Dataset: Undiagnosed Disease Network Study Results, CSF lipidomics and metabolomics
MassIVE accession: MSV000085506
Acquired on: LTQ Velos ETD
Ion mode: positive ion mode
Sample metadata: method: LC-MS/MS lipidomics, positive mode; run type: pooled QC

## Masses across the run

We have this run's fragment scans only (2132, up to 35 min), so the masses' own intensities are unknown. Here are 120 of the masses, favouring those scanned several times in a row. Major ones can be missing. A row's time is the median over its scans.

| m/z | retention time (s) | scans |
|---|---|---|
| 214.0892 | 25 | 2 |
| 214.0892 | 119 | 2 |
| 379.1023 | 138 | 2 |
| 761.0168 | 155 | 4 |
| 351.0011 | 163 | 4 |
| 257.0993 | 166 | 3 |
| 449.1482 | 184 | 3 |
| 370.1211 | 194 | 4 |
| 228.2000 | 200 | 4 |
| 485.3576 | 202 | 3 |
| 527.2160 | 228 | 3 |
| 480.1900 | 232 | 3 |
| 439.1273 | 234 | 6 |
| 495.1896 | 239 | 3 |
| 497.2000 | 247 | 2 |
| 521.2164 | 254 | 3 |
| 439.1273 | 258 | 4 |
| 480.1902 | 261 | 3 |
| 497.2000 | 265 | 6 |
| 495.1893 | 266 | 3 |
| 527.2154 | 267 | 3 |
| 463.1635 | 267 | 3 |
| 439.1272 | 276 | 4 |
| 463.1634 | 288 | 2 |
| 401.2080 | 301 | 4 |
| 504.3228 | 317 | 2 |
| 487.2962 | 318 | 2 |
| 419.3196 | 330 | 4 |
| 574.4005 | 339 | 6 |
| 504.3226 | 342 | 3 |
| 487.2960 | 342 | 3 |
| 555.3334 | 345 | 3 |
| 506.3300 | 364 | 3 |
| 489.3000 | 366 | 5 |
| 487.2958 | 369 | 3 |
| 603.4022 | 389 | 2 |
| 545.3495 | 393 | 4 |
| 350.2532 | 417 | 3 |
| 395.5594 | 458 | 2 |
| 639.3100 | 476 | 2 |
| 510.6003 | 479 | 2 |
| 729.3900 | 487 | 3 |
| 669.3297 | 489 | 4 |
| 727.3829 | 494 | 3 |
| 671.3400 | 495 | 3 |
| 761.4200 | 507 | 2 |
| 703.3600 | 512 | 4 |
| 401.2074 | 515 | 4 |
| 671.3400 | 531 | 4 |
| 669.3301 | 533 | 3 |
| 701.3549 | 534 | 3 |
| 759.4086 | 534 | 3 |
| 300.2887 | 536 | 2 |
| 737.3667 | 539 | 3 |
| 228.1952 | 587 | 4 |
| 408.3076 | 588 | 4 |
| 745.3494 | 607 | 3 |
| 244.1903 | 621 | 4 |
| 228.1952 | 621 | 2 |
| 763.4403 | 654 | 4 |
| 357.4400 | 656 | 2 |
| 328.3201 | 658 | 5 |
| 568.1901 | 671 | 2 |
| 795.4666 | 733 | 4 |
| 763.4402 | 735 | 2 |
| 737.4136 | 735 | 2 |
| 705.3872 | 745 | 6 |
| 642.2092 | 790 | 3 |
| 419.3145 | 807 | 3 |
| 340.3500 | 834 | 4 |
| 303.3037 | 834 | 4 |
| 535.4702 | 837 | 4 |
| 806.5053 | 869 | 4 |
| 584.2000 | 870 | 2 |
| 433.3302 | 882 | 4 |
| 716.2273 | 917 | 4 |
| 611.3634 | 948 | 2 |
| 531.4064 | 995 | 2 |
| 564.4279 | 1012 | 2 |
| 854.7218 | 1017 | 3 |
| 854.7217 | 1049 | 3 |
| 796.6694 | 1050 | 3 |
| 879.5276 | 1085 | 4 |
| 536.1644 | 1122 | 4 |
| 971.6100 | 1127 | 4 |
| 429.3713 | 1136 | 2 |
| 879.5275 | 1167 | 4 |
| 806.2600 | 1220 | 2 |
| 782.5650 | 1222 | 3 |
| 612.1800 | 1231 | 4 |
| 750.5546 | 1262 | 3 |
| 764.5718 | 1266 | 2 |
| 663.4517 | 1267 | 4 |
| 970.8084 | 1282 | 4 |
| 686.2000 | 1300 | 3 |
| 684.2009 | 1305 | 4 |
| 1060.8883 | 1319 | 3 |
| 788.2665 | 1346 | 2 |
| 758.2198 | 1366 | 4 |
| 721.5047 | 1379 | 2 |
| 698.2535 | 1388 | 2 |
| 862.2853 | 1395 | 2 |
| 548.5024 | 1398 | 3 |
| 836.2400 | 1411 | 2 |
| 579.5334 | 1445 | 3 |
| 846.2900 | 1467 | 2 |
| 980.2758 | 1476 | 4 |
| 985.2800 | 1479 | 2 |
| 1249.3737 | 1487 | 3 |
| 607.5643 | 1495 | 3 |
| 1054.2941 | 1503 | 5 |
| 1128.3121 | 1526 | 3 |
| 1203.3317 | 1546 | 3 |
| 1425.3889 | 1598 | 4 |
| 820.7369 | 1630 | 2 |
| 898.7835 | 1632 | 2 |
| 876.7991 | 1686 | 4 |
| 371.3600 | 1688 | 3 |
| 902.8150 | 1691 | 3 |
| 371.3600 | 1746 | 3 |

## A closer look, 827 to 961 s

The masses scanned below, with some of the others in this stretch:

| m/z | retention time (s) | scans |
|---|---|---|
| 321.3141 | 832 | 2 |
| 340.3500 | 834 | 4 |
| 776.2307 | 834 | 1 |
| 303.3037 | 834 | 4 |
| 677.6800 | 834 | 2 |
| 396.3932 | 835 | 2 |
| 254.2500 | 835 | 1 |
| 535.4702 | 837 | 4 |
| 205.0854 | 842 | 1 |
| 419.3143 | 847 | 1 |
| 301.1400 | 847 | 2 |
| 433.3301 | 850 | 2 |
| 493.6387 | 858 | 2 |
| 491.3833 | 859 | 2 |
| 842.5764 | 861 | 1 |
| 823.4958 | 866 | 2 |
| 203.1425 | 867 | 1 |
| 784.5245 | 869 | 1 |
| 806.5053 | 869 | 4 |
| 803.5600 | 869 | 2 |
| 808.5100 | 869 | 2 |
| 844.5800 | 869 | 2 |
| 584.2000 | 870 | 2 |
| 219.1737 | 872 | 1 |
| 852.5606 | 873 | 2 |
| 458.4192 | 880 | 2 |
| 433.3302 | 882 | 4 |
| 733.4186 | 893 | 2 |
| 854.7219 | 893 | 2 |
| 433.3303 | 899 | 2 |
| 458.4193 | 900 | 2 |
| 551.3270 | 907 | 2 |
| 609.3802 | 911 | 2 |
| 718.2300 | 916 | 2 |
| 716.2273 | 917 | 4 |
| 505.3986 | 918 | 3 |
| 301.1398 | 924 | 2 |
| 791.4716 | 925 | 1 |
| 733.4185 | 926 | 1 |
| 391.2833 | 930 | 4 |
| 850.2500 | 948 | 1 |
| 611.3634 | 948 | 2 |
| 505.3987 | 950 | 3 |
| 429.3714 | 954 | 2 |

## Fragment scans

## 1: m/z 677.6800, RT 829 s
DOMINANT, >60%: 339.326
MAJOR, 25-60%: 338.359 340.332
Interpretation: Tentative composition C44H87N2O2+. What was isolated is the M+2 isotope of that ion.

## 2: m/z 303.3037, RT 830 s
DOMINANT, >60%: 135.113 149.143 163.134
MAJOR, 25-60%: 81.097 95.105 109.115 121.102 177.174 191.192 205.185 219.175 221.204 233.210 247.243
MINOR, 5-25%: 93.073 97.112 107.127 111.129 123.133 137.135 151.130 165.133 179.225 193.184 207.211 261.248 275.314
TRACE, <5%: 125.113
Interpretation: Composition C22H39+; not identified further. A better scan would help confirm this. Some main peaks are unassigned, so the spectrum may be mixed.

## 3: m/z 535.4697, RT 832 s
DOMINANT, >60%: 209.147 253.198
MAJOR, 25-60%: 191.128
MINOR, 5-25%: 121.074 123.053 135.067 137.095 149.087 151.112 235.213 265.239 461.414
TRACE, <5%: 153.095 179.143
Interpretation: Composition C34H63O4+; not identified further. A better scan would help confirm this.

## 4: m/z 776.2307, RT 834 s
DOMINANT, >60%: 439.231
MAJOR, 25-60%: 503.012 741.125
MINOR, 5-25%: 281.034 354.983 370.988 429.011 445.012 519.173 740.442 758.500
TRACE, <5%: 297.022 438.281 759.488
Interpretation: Reads as siloxane background ion. A better scan would help confirm this. Confidence 0.93.

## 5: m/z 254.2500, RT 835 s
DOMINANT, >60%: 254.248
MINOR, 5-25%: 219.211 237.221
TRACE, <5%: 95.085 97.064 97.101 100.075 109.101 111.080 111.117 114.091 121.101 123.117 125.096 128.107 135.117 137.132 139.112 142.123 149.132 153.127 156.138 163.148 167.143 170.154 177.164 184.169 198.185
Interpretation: Formula: undetermined. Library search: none.

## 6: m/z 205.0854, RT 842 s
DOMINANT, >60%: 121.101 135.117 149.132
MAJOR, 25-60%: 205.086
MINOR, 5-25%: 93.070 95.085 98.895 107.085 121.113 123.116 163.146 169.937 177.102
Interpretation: Composition C12H13O3+; not identified further. A better scan would help confirm this.

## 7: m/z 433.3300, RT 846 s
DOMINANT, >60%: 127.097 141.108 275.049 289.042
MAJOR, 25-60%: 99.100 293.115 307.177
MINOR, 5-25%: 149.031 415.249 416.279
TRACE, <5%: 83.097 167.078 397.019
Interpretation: Composition C27H45O4+; not identified further. A better scan would help confirm this. Some main peaks are unassigned, so the spectrum may be mixed.

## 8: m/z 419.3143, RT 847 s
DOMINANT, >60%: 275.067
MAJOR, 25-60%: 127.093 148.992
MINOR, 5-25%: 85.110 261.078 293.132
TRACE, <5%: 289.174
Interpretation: Composition C26H43O4+; not identified further. A better scan would help confirm this. Some main peaks are unassigned, so the spectrum may be mixed.

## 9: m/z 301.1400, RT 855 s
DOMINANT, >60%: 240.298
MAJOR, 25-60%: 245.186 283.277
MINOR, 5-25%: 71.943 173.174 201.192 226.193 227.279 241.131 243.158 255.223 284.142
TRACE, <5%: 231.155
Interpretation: Composition C16H22NaO4+; not identified further. Another ion of the same compound would help confirm this.

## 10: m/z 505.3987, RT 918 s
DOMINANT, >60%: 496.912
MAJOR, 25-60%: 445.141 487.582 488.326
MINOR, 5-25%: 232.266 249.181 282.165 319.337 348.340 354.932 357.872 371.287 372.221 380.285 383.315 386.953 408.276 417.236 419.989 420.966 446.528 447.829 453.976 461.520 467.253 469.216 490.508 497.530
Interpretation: Tentative composition C30H53N2O4+. A better scan would help confirm this. Some main peaks are unassigned, so the spectrum may be mixed.

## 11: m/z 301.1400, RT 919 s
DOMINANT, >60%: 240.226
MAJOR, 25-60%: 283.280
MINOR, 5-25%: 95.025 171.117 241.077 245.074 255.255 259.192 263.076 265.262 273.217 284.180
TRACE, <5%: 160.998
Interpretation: Tentative composition C16H22NaO4+. Another ion of the same compound would help confirm this.

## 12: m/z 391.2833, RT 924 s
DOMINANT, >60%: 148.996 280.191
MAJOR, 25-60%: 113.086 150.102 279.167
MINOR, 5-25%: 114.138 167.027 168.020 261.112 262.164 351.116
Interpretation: Tentative composition C24H39O4+. A better scan would help confirm this. Some main peaks are unassigned, so the spectrum may be mixed.

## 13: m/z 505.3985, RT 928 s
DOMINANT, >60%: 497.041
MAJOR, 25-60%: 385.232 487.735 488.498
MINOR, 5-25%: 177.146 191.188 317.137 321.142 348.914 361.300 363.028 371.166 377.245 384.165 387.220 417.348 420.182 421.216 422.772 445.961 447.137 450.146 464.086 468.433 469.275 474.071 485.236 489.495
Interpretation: Tentative composition C30H53N2O4+. A better scan would help confirm this. Some main peaks are unassigned, so the spectrum may be mixed.

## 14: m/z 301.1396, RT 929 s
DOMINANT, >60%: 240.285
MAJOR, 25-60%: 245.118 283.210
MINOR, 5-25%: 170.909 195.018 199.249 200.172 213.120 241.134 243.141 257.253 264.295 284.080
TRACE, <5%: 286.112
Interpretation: Composition C16H22NaO4+; not identified further. Another ion of the same compound would help confirm this.

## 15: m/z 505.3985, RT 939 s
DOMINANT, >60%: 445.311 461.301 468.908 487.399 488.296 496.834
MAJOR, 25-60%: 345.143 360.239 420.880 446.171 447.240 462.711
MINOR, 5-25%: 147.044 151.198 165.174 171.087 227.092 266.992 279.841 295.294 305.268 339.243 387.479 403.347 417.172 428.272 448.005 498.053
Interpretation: Tentative composition C30H53N2O4+. A better scan would help confirm this. Some main peaks are unassigned, so the spectrum may be mixed.

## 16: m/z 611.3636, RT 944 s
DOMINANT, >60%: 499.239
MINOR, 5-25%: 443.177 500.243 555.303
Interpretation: Tentative composition C40H52O3P+. Confidence 0.66. Class: Benzene and substituted derivatives.
Possible structures for C40H51O3P [M+H]+ (probability): CC(C)(C)c1ccc(OP(Oc2ccc(-c3ccccc3)cc2)Oc2ccc(C(C)(C)C)cc2C(C)(C)C)c(C(C)(C)C)c1 (in silico) (0.10); something else (0.90)
Peaks: m/z 443.177 C28H28O3P+; m/z 499.239 C32H36O3P+; m/z 555.303 C36H44O3P+ loss of C4H8

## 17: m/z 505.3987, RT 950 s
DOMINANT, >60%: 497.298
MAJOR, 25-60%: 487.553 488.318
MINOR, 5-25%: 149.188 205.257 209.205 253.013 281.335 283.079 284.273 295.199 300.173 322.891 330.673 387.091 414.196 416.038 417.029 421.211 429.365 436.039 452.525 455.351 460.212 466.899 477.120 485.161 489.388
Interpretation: Tentative composition C30H53N2O4+. A better scan would help confirm this. Some main peaks are unassigned, so the spectrum may be mixed.

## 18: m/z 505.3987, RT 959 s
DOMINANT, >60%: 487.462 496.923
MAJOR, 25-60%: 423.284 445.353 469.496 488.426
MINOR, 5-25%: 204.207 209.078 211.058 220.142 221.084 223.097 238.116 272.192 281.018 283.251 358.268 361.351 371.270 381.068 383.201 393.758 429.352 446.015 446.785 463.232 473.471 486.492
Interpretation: Tentative composition C30H53N2O4+. A better scan would help confirm this. Some main peaks are unassigned, so the spectrum may be mixed.

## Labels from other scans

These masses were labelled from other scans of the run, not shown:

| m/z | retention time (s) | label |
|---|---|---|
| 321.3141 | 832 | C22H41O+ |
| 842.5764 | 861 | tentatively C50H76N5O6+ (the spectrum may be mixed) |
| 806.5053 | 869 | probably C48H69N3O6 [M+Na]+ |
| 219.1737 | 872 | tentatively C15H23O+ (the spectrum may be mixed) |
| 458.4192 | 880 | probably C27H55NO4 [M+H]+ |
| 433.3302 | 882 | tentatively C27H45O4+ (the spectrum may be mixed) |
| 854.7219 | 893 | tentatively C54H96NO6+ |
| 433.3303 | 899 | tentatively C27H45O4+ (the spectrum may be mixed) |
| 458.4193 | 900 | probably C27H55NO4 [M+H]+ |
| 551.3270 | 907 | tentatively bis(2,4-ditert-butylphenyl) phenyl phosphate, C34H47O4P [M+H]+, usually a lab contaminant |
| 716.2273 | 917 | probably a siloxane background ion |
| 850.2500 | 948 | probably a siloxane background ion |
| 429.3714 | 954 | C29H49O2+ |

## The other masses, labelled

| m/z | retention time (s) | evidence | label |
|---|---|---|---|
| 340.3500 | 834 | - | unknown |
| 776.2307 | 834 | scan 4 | probably a siloxane background ion |
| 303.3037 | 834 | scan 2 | probably C22H39+ (the spectrum may be mixed) |
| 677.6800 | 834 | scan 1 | perhaps an isotope peak of C44H87N2O2+ |
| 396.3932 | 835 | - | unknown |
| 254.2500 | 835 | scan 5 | unknown |
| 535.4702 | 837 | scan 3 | probably C34H63O4+ |
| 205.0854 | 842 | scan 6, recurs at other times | probably C12H13O3+ (perhaps background, or a peak's tail) |
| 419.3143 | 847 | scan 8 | probably C26H43O4+ (the spectrum may be mixed) |
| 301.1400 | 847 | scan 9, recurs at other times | probably C16H22NaO4+ (perhaps background, or a peak's tail) |
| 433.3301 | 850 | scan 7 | probably C27H45O4+ (the spectrum may be mixed) |
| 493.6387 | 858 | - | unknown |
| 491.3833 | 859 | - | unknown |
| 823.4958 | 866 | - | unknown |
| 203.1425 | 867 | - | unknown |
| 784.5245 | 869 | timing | probably [M+H]+ of the molecule that gives 806.5053 (C48H69N3O6) |
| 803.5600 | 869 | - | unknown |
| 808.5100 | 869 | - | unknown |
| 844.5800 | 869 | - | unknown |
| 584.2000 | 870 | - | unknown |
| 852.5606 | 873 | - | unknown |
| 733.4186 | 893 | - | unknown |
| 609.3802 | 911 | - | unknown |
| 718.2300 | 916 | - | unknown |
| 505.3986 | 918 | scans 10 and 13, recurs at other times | tentatively C30H53N2O4+ (the spectrum may be mixed) (perhaps background, or a peak's tail) |
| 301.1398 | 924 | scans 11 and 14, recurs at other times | tentatively C16H22NaO4+ (perhaps background, or a peak's tail) |
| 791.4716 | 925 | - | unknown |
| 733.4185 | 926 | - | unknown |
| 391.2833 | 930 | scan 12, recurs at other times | tentatively C24H39O4+ (the spectrum may be mixed) (perhaps background, or a peak's tail) |
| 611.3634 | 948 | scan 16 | tentatively C40H52O3P+ |
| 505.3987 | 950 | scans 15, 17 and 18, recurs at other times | tentatively C30H53N2O4+ (the spectrum may be mixed) (perhaps background, or a peak's tail) |

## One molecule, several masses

- At 869 s, 2 masses probably come from one molecule, C48H69N3O6: 806.5053 [M+Na]+ and 784.5245 [M+H]+.